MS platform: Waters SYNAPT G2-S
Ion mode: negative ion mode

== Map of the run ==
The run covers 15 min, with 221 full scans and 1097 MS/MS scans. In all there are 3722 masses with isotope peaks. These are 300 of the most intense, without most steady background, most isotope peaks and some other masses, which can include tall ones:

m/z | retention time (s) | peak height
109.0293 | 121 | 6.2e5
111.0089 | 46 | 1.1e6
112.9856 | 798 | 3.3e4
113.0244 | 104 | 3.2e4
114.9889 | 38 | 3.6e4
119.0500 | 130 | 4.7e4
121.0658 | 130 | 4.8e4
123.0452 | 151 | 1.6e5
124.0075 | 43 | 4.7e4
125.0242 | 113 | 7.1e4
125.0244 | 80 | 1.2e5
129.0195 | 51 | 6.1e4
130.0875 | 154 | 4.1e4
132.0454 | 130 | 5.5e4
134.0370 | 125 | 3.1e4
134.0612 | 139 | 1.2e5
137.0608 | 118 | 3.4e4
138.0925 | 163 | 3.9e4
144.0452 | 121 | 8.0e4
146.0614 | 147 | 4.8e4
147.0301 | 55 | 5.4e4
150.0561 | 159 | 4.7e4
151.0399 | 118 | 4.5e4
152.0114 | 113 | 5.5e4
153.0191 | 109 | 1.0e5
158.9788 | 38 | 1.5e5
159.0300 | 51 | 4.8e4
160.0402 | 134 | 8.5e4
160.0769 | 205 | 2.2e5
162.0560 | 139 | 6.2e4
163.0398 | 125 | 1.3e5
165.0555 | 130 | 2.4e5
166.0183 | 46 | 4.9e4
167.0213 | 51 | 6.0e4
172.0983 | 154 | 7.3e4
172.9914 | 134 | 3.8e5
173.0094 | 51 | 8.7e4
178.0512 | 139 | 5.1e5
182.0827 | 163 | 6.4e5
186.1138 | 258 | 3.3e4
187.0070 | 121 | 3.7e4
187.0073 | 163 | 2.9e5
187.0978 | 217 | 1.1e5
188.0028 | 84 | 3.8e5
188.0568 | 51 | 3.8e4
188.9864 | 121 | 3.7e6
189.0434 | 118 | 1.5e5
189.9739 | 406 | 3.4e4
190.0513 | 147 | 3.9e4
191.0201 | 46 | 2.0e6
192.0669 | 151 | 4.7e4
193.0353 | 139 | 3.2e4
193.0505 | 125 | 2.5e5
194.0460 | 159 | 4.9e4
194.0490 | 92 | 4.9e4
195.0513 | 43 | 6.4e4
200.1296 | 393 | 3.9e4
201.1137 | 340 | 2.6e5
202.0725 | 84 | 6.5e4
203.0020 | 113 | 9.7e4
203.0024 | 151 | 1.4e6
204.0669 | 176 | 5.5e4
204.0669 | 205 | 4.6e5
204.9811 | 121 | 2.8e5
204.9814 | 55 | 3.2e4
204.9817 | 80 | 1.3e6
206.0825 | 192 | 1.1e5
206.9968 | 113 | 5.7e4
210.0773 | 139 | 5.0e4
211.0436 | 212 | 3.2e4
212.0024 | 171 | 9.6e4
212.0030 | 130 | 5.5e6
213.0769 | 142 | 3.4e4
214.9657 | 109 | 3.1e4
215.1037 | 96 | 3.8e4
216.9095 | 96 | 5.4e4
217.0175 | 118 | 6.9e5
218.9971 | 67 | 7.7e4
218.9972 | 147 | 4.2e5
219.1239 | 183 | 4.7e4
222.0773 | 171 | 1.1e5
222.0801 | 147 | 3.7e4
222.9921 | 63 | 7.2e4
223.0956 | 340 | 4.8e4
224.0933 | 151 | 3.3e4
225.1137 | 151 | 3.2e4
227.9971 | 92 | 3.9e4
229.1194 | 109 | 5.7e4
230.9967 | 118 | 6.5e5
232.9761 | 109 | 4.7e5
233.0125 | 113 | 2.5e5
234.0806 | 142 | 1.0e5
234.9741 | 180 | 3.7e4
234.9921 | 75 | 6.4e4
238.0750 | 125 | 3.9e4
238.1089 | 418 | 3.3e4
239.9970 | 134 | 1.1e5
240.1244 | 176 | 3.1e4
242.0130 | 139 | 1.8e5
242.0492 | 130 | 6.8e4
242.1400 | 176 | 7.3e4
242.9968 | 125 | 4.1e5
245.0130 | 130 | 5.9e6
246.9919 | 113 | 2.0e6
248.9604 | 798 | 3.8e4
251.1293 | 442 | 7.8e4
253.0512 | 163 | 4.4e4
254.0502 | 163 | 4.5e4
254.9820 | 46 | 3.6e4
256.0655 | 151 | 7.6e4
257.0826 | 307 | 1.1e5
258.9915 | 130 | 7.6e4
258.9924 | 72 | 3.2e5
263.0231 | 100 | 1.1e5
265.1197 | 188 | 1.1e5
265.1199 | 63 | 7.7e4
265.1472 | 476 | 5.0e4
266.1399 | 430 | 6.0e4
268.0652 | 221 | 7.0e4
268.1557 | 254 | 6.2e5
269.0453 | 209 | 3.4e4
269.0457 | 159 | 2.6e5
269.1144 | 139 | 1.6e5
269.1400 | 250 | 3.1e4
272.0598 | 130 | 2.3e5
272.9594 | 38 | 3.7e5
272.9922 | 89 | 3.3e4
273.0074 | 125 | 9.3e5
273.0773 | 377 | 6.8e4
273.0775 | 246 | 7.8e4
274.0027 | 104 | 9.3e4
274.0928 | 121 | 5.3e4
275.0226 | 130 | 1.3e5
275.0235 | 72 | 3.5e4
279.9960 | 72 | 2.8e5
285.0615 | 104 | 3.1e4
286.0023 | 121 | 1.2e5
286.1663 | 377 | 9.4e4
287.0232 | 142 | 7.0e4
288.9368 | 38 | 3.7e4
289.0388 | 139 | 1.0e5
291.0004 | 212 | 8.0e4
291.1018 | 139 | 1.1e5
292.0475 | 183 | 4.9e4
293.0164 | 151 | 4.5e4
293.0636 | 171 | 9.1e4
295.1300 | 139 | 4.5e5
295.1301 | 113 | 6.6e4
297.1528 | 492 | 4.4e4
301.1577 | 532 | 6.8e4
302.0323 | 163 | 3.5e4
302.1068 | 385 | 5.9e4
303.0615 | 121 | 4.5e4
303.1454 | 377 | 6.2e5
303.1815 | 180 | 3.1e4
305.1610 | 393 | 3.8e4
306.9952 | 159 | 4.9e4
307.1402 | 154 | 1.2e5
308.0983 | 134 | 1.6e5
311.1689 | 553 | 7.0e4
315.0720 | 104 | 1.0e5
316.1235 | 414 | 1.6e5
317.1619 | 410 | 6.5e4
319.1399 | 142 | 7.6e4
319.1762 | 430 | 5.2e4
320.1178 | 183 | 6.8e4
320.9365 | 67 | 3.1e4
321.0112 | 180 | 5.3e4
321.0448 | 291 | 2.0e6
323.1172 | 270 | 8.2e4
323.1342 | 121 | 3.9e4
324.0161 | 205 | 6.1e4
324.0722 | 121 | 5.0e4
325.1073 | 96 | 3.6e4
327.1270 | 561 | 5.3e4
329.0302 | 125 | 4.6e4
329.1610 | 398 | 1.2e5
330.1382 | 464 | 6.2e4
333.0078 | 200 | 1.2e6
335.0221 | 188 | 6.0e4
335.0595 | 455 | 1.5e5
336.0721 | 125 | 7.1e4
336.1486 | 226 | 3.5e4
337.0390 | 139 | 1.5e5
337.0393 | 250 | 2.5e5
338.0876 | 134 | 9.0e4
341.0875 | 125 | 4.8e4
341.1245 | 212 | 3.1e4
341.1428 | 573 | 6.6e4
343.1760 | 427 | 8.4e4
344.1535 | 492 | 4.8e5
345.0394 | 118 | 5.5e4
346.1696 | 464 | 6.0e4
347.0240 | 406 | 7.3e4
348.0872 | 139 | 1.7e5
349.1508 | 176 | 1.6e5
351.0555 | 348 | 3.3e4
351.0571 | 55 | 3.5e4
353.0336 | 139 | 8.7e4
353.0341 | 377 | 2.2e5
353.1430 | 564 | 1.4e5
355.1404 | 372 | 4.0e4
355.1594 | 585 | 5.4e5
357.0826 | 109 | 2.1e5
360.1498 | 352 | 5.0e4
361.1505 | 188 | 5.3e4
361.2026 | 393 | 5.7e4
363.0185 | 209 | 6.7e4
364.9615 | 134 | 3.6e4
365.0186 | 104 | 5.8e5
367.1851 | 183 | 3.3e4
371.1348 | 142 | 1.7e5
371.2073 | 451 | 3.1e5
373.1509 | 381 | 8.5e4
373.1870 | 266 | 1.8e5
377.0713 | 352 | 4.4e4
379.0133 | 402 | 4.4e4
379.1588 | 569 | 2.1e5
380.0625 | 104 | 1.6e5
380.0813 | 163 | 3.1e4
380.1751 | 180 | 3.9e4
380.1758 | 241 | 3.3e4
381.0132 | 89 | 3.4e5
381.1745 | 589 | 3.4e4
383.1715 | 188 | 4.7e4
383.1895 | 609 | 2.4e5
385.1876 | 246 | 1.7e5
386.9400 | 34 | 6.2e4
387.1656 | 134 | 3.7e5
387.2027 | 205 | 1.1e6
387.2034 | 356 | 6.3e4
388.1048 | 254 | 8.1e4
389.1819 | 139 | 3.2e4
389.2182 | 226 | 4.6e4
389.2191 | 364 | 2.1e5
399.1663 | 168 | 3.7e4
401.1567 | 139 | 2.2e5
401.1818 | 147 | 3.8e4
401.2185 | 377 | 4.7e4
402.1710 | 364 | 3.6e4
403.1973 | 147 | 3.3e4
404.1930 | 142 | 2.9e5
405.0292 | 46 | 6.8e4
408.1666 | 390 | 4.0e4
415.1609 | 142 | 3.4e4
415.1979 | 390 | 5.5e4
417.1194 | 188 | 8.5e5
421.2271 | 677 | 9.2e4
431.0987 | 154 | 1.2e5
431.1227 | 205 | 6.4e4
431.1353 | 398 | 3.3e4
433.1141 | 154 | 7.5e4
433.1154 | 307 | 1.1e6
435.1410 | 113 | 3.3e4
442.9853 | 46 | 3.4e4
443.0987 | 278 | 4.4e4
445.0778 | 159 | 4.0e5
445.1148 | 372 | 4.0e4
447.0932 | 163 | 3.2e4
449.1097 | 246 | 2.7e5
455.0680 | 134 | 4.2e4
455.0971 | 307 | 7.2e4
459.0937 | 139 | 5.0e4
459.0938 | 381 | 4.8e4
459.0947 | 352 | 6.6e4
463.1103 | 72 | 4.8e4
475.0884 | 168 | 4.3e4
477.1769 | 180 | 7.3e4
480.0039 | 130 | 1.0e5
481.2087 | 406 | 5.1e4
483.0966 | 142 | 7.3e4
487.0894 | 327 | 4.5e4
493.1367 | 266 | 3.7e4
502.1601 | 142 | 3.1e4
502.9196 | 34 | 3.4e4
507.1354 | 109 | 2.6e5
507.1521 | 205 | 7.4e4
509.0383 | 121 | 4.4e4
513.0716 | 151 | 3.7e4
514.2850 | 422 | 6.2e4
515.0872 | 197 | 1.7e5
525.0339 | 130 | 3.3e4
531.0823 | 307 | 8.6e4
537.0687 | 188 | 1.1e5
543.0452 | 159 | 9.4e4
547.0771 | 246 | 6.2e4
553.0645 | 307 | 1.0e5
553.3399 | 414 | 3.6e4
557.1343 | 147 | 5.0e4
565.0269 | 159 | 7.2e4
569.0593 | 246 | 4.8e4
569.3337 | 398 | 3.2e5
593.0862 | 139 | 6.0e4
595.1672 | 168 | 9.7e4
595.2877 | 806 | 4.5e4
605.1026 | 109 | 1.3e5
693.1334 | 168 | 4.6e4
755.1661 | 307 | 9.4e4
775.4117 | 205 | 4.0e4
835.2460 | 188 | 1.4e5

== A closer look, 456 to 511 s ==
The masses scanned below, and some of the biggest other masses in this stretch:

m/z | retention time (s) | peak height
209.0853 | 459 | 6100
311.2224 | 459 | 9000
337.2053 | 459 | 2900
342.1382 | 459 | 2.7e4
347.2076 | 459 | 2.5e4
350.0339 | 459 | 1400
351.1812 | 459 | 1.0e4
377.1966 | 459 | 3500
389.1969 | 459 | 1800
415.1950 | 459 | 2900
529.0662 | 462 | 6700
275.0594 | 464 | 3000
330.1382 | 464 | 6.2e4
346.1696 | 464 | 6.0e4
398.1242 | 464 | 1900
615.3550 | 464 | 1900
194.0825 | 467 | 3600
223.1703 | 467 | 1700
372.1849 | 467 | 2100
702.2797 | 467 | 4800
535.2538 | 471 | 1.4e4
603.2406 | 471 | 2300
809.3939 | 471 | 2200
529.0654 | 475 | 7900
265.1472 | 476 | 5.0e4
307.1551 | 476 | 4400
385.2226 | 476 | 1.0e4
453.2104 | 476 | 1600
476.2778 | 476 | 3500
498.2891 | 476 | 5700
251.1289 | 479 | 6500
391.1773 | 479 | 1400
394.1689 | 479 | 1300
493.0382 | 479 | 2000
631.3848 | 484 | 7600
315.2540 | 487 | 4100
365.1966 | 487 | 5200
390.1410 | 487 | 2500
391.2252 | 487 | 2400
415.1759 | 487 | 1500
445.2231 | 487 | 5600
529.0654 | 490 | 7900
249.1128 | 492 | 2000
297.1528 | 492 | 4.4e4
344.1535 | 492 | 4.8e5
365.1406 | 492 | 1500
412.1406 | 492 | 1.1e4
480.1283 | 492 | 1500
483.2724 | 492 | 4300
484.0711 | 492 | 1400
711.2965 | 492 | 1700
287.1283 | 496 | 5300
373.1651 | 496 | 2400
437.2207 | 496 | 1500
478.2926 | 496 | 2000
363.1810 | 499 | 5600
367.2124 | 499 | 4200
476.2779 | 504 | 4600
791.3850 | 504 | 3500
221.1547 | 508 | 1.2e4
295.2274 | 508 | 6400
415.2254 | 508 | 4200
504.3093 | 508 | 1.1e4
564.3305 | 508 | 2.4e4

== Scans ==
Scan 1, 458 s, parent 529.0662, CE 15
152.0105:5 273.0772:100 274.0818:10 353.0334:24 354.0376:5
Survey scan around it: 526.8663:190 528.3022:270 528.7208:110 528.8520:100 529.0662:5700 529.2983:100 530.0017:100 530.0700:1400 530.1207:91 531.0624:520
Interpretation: C21H21O14S-; most likely C21H22O14S as [M-H]-. No structure assigned. Estimated probability 0.97.
Assigned peaks:
  273.0772 C15H13O5-
  353.0334 C15H13O8S-

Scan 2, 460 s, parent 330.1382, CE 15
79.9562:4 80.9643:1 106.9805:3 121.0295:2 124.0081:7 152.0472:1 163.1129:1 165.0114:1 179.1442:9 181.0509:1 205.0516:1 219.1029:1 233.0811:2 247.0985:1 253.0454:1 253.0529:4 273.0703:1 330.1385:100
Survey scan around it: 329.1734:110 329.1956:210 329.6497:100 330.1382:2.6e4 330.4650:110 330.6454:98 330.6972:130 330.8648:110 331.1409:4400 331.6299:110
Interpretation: Ion formula probably C15H24NO5S-. Estimated probability 0.61.
Assigned peaks:
  80.9643 HO3S-
  106.9805 C2H3O3S-
  121.0295 C7H5O2-
  124.0081 C2H6NO3S-
  163.1129 C11H15O-
  179.1442 C12H19O-
  181.0509 C9H9O4-
  219.1029 C13H15O3-
  233.0811 C13H13O4-
  247.0985 C14H15O4-
  253.0529 C12H13O4S-
  330.1385 precursor

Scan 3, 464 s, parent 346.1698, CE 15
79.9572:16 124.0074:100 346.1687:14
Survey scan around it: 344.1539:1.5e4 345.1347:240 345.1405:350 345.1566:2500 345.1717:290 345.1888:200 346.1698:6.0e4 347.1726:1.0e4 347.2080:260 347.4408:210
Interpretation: Tentative formulas, best first: C16H28NO5S-, score 0.64. The first would be C16H29NO5S as [M-H]-.

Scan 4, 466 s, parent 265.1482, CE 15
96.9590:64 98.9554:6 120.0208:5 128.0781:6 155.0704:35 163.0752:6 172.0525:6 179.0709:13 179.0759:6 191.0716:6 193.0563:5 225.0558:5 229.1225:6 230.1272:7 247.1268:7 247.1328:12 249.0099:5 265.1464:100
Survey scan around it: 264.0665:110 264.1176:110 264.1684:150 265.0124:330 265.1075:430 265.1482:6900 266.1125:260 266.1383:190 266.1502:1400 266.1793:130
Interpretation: Ion formula probably C12H25O4S-.

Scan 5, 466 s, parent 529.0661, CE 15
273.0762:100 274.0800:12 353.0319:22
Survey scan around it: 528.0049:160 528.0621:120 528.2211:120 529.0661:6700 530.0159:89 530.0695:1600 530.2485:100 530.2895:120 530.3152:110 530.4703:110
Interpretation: C21H21O14S-; most likely C21H22O14S as [M-H]-. No structure assigned. Estimated probability 0.97.

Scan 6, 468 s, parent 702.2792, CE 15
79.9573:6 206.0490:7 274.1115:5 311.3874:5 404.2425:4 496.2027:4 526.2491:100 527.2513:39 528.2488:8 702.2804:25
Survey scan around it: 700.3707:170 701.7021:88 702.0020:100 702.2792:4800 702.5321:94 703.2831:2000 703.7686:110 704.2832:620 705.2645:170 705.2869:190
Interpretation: Tentative formulas, best first: C32H48NO14S-, score 0.29; C39H46NO7P2-, score 0.29; C32H50NO12P2-, score 0.28. Precursor loses C6H8O6 to 526.2491.

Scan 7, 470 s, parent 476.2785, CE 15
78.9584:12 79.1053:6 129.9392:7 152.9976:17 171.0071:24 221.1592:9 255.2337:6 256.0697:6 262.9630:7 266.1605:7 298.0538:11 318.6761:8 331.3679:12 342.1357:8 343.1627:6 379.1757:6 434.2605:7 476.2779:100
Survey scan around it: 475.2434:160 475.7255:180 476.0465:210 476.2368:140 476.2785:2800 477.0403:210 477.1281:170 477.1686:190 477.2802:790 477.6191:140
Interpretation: Ion formula probably C23H43NO7P-.

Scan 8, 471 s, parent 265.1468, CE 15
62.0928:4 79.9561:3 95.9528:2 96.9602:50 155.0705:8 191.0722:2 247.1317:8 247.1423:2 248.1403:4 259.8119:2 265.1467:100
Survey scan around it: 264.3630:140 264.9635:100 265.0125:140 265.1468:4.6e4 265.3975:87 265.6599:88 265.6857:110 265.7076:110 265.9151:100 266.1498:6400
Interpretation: Ion formula probably C12H25O4S-. Estimated probability 0.69. Likely class: Organic sulfuric acids and derivatives.
Candidates for C12H26O4S [M-H]-, with the chance of each:
  Dodecyl sulfate, CCCCCCCCCCCCOS(=O)(=O)O: 0.24
  2-butyloctyl hydrogen sulfate, CCCCCCC(CCCC)COS(=O)(=O)O: 0.05
  7-methylundecyl hydrogen sulfate, CCCCC(C)CCCCCCOS(=O)(=O)O: 0.04
  other: 0.67
Assigned peaks:
  96.9602 HO4S-
  265.1467 precursor

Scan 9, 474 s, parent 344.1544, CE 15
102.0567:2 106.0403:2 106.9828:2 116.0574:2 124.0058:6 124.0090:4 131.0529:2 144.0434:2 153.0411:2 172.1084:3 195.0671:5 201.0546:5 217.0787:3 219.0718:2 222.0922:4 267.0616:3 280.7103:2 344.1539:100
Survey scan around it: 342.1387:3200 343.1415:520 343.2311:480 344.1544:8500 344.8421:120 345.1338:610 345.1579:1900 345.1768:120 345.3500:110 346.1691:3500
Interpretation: C16H26NO5S-; most likely C16H27NO5S as [M-H]-. No structure assigned. A better scan would help confirm this. Estimated probability 0.91.
Assigned peaks:
  102.0567 C4H8NO2-
  131.0529 C6H11OS-
  195.0671 C10H11O4-
  219.0718 C9H15O4S-
  222.0922 C15H12NO-
  344.1539 precursor

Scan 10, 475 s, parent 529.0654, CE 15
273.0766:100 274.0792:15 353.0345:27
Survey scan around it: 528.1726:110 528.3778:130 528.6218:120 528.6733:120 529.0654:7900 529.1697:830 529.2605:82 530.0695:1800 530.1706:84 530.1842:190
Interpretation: C21H21O14S-; most likely C21H22O14S as [M-H]-. No structure assigned. Estimated probability 0.98.
Assigned peaks:
  353.0345 C15H13O8S-

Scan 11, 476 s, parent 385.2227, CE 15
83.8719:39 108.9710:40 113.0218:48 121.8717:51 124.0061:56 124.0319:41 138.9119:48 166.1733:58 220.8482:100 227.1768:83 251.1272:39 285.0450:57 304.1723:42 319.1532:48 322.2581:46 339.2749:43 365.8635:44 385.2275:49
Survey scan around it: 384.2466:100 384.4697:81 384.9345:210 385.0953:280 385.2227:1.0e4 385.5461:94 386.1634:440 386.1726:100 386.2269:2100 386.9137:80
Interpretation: Ion formula probably C20H33O7-. A better scan would help confirm this. Much of the strong signal is not assigned to this ion.

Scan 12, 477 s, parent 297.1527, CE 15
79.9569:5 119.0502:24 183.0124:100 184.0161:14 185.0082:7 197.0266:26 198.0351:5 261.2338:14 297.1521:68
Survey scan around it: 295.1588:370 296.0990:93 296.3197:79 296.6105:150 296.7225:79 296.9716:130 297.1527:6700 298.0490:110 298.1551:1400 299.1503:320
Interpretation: C16H25O3S-; most likely C16H26O3S as [M-H]-. No structure assigned. Estimated probability 0.94. Likely class: Benzene and substituted derivatives.
Candidates for C16H26O3S [M-H]-, with the chance of each:
  4-decan-3-ylbenzenesulfonic acid, CCCCCCCC(CC)c1ccc(S(=O)(=O)O)cc1: 0.13
  4-decan-5-ylbenzenesulfonic acid, CCCCCC(CCCC)c1ccc(S(=O)(=O)O)cc1: 0.13
  C10-LAS, CCCCCCC(CCC)c1ccc(S(=O)(=O)O)cc1: 0.10
  4-decan-2-ylbenzenesulfonic acid, CCCCCCCCC(C)c1ccc(S(=O)(=O)O)cc1: 0.09
  other: 0.55
Assigned peaks:
  119.0502 C8H7O-
  183.0124 C8H7O3S-
  197.0266 C9H9O3S-
  297.1521 precursor

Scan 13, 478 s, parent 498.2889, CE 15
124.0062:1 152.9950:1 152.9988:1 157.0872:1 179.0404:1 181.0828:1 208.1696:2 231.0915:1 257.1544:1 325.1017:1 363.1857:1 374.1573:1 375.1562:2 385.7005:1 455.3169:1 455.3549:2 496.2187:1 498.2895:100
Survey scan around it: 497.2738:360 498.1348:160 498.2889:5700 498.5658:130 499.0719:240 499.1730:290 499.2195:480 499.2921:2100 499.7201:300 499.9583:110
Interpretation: Ion formula probably C26H44NO6S-. A better scan would help confirm this.

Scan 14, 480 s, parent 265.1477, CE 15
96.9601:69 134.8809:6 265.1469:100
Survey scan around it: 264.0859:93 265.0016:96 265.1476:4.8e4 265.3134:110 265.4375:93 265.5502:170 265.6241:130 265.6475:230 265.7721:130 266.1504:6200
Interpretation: C12H25O4S-; most likely C12H26O4S as [M-H]-. No structure assigned. Estimated probability 0.95. Likely class: Organic sulfuric acids and derivatives.
Candidates for C12H26O4S [M-H]-, with the chance of each:
  Dodecyl sulfate, CCCCCCCCCCCCOS(=O)(=O)O: 0.24
  10-methylundecyl hydrogen sulfate, CC(C)CCCCCCCCCOS(=O)(=O)O: 0.06
  dodecan-5-yl hydrogen sulfate, CCCCCCCC(CCCC)OS(=O)(=O)O: 0.05
  2-butyloctyl hydrogen sulfate, CCCCCCC(CCCC)COS(=O)(=O)O: 0.05
  7-methylundecyl hydrogen sulfate, CCCCC(C)CCCCCCOS(=O)(=O)O: 0.05
  other: 0.55
Assigned peaks:
  96.9601 HO4S-
  265.1469 precursor

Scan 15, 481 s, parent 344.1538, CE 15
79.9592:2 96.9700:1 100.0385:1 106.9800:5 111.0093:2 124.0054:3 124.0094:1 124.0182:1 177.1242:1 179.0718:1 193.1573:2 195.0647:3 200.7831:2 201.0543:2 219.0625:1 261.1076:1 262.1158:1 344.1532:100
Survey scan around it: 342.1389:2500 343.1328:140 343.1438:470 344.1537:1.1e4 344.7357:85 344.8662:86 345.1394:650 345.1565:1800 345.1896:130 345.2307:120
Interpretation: C16H26NO5S-; most likely C16H27NO5S as [M-H]-. No structure assigned. A better scan would help confirm this. Estimated probability 0.91.
Assigned peaks:
  106.9800 C2H3O3S-
  111.0093 C5H3O3-
  179.0718 C10H11O3-
  195.0647 C10H11O4-
  344.1532 precursor

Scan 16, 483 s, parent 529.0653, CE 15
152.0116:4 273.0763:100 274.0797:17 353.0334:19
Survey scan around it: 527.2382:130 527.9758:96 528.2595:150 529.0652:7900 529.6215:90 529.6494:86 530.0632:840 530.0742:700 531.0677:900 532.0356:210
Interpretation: C21H21O14S-; most likely C21H22O14S as [M-H]-. No structure assigned. Estimated probability 0.98.
Assigned peaks:
  353.0334 C15H13O8S-

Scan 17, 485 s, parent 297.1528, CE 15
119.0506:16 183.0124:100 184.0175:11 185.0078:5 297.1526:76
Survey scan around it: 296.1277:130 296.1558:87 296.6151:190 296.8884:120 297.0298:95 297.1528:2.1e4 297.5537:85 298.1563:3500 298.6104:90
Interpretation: C16H25O3S-; most likely C16H26O3S as [M-H]-. No structure assigned. Estimated probability 0.98. Likely class: Benzene and substituted derivatives.
Candidates for C16H26O3S [M-H]-, with the chance of each:
  4-decan-3-ylbenzenesulfonic acid, CCCCCCCC(CC)c1ccc(S(=O)(=O)O)cc1: 0.18
  4-decan-2-ylbenzenesulfonic acid, CCCCCCCCC(C)c1ccc(S(=O)(=O)O)cc1: 0.07
  4-decylbenzenesulfonic acid, CCCCCCCCCCc1ccc(S(=O)(=O)O)cc1: 0.05
  4-decan-5-ylbenzenesulfonic acid, CCCCCC(CCCC)c1ccc(S(=O)(=O)O)cc1: 0.04
  C10-LAS, CCCCCCC(CCC)c1ccc(S(=O)(=O)O)cc1: 0.04
  other: 0.62
Assigned peaks:
  119.0506 C8H7O-
  183.0124 C8H7O3S-
  297.1526 precursor

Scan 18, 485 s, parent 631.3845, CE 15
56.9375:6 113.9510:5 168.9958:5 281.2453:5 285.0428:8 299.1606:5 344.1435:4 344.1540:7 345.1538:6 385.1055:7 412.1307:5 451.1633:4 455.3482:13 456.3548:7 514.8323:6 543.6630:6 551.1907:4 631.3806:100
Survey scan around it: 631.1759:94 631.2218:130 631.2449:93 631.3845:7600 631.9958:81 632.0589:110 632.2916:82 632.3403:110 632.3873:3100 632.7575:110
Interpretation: Ion formula probably C36H55O9-.

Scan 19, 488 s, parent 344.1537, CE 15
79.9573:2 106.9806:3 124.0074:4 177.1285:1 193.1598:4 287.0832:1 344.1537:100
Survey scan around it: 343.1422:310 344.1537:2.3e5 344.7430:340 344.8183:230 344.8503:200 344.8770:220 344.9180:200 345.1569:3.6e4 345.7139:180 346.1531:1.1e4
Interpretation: C16H26NO5S-; most likely C16H27NO5S as [M-H]-. No structure assigned. Estimated probability 0.98.
Assigned peaks:
  106.9806 C2H3O3S-
  124.0074 C2H6NO3S-
  177.1285 C12H17O-
  193.1598 C13H21O-
  344.1537 precursor

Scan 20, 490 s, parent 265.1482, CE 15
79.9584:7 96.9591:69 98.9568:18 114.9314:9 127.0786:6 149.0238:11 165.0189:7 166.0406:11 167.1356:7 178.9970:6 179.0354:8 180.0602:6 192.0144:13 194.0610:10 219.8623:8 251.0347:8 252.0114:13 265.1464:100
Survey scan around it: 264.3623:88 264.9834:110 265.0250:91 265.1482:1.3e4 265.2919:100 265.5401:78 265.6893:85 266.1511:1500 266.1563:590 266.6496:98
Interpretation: Ion formula probably C12H25O4S-.

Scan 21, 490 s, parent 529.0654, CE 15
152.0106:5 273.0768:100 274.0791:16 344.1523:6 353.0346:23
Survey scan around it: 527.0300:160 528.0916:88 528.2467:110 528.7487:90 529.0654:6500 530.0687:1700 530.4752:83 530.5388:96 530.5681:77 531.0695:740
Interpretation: C21H21O14S-; most likely C21H22O14S as [M-H]-. No structure assigned. Estimated probability 0.96.
Assigned peaks:
  353.0346 C15H13O8S-

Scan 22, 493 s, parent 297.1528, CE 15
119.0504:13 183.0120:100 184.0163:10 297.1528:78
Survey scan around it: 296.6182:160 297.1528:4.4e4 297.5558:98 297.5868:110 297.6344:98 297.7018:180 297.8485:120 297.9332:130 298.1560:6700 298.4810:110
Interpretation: C16H25O3S-; most likely C16H26O3S as [M-H]-. No structure assigned. Estimated probability 0.99.
Candidates for C16H26O3S [M-H]-, with the chance of each:
  4-decan-3-ylbenzenesulfonic acid, CCCCCCCC(CC)c1ccc(S(=O)(=O)O)cc1: 0.19
  4-decan-2-ylbenzenesulfonic acid, CCCCCCCCC(C)c1ccc(S(=O)(=O)O)cc1: 0.07
  4-decylbenzenesulfonic acid, CCCCCCCCCCc1ccc(S(=O)(=O)O)cc1: 0.05
  4-decan-5-ylbenzenesulfonic acid, CCCCCC(CCCC)c1ccc(S(=O)(=O)O)cc1: 0.04
  C10-LAS, CCCCCCC(CCC)c1ccc(S(=O)(=O)O)cc1: 0.04
  other: 0.61
Assigned peaks:
  119.0504 C8H7O-
  183.0120 C8H7O3S-
  297.1528 precursor

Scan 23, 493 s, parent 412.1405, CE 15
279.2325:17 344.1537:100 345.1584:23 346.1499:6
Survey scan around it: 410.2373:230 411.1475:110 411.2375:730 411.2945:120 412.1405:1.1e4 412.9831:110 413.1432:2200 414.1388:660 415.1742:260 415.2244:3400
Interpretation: This mass peaks at the same time as that of scan 9, and the two masses fit one molecule, C16H27NO5S, as [M-H]- there and [M-H+HCOONa]- here. So this ion is probably C17H27NNaO7S-.

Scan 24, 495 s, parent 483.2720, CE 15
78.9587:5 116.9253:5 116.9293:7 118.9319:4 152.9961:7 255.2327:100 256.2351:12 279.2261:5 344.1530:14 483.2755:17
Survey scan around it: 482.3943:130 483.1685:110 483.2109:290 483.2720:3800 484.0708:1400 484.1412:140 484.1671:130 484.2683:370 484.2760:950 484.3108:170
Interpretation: lysophosphatidylglycerol; LPG 16:0; C22H45O9P; [M-H]-.
Assigned peaks:
  78.9587 O3P-
  152.9961 C3H6O5P-
  255.2327 C16H31O2-
  483.2755 precursor

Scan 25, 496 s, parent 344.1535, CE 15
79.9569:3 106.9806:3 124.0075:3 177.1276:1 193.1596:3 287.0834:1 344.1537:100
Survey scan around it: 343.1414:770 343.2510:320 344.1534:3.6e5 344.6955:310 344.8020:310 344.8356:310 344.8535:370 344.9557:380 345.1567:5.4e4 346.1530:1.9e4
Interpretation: C16H26NO5S-; most likely C16H27NO5S as [M-H]-. No structure assigned. Estimated probability 0.98.
Assigned peaks:
  106.9806 C2H3O3S-
  124.0075 C2H6NO3S-
  177.1276 C12H17O-
  193.1596 C13H21O-
  344.1537 precursor

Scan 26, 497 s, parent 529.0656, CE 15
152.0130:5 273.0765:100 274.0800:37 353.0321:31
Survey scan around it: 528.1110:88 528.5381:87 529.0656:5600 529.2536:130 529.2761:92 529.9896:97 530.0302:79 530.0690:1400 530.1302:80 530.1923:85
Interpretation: C21H21O14S-; most likely C21H22O14S as [M-H]-. No structure assigned. Estimated probability 0.96.

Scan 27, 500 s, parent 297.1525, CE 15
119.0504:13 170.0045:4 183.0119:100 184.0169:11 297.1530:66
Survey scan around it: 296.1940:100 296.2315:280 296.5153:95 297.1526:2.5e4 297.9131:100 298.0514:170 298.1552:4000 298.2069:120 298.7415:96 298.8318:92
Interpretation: C16H25O3S-; most likely C16H26O3S as [M-H]-. No structure assigned. Estimated probability 0.98. Likely class: Benzene and substituted derivatives.
Candidates for C16H26O3S [M-H]-, with the chance of each:
  4-decan-3-ylbenzenesulfonic acid, CCCCCCCC(CC)c1ccc(S(=O)(=O)O)cc1: 0.18
  4-decan-2-ylbenzenesulfonic acid, CCCCCCCCC(C)c1ccc(S(=O)(=O)O)cc1: 0.07
  4-decylbenzenesulfonic acid, CCCCCCCCCCc1ccc(S(=O)(=O)O)cc1: 0.05
  4-decan-5-ylbenzenesulfonic acid, CCCCCC(CCCC)c1ccc(S(=O)(=O)O)cc1: 0.04
  C10-LAS, CCCCCCC(CCC)c1ccc(S(=O)(=O)O)cc1: 0.04
  other: 0.62
Assigned peaks:
  119.0504 C8H7O-
  183.0119 C8H7O3S-
  297.1530 precursor

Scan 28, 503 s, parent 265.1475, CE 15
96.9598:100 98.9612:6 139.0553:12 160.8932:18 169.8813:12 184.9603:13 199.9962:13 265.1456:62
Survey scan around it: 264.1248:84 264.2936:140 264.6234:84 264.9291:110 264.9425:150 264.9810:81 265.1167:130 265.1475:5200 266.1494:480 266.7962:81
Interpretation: Ion formula probably C12H25O4S-. Estimated probability 0.66.
Candidates for C12H26O4S [M-H]-, with the chance of each:
  Dodecyl sulfate, CCCCCCCCCCCCOS(=O)(=O)O: 0.29
  other: 0.71
Assigned peaks:
  96.9598 HO4S-
  265.1456 precursor

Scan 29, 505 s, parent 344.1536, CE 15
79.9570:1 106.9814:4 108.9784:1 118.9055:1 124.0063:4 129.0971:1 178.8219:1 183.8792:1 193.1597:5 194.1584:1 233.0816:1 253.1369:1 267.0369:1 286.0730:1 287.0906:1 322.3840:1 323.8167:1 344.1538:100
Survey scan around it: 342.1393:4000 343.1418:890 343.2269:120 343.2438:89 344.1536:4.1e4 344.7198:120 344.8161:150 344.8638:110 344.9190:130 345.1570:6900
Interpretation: C16H26NO5S-; most likely C16H27NO5S as [M-H]-. No structure assigned. A better scan would help confirm this. Estimated probability 0.91.
Assigned peaks:
  106.9814 C2H3O3S-
  124.0063 C2H6NO3S-
  193.1597 C13H21O-
  233.0816 C13H13O4-
  286.0730 C12H16NO5S- (loss of C4H10)
  344.1538 precursor

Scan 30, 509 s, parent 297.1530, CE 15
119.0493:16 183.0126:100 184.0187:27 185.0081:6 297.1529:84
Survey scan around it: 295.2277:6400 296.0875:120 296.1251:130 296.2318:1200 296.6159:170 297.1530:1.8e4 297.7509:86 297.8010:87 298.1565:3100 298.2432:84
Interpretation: C16H25O3S-; most likely C16H26O3S as [M-H]-. No structure assigned. Estimated probability 0.97. Likely class: Benzene and substituted derivatives.
Candidates for C16H26O3S [M-H]-, with the chance of each:
  4-decan-3-ylbenzenesulfonic acid, CCCCCCCC(CC)c1ccc(S(=O)(=O)O)cc1: 0.18
  4-decan-2-ylbenzenesulfonic acid, CCCCCCCCC(C)c1ccc(S(=O)(=O)O)cc1: 0.07
  4-decylbenzenesulfonic acid, CCCCCCCCCCc1ccc(S(=O)(=O)O)cc1: 0.05
  4-decan-5-ylbenzenesulfonic acid, CCCCCC(CCCC)c1ccc(S(=O)(=O)O)cc1: 0.04
  C10-LAS, CCCCCCC(CCC)c1ccc(S(=O)(=O)O)cc1: 0.04
  other: 0.62
Assigned peaks:
  119.0493 C8H7O-
  183.0126 C8H7O3S-
  297.1529 precursor

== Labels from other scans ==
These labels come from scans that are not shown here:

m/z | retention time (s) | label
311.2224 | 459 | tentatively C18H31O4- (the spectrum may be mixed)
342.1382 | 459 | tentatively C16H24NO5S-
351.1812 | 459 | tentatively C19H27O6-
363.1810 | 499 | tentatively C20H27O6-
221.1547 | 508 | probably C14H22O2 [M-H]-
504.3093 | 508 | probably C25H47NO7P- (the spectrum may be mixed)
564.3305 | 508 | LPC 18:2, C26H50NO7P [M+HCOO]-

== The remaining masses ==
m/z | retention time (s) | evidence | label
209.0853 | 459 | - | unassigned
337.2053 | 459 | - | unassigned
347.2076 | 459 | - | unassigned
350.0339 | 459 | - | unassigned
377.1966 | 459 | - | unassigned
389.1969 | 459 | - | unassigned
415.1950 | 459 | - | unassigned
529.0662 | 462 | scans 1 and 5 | probably C21H22O14S [M-H]-
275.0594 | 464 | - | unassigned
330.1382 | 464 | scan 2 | tentatively C15H24NO5S-
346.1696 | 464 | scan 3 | unassigned
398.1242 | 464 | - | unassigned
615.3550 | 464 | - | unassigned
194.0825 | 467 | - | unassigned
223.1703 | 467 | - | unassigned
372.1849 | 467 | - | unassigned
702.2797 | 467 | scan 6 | unassigned
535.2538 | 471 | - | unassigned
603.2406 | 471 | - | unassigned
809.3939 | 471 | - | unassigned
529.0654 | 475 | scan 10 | probably C21H22O14S [M-H]-
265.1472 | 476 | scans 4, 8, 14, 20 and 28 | probably C12H26O4S [M-H]-
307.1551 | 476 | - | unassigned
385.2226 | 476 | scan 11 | tentatively C20H33O7- (the spectrum may be mixed)
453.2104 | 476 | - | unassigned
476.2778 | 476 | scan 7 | tentatively C23H43NO7P-
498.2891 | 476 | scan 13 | tentatively C26H44NO6S-
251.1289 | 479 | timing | probably an in-source fragment of the molecule that gives 385.2226 (tentatively C20H33O7-)
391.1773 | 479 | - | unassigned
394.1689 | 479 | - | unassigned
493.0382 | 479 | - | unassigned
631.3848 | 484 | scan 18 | tentatively C36H55O9-
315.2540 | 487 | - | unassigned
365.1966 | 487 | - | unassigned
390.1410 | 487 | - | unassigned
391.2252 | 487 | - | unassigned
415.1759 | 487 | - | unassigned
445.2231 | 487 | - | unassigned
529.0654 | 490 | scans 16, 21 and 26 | probably C21H22O14S [M-H]-
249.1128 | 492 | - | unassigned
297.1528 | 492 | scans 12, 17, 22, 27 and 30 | probably C16H26O3S [M-H]-
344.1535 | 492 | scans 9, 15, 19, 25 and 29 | probably C16H27NO5S [M-H]-
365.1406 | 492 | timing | probably [M-H+HCOONa]- of the molecule that gives 297.1528 (C16H26O3S)
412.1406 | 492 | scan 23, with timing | probably [M-H+HCOONa]- of the molecule that gives 344.1535 (C16H27NO5S)
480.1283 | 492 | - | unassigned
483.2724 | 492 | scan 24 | LPG 16:0, C22H45O9P [M-H]-
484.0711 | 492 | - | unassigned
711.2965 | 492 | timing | probably [2M+Na-2H]- of the molecule that gives 344.1535 (C16H27NO5S)
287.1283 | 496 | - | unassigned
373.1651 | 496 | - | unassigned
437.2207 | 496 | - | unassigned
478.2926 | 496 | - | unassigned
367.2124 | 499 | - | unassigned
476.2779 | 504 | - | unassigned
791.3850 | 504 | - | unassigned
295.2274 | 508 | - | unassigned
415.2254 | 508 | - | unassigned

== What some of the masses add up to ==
- At 492 s, 3 masses probably come from one molecule, C16H27NO5S: 344.1535 [M-H]-, 412.1406 [M-H+HCOONa]- and 711.2965 [2M+Na-2H]-.
- At 492 s, 2 masses probably come from one molecule, C16H26O3S: 297.1528 [M-H]- and 365.1406 [M-H+HCOONa]-.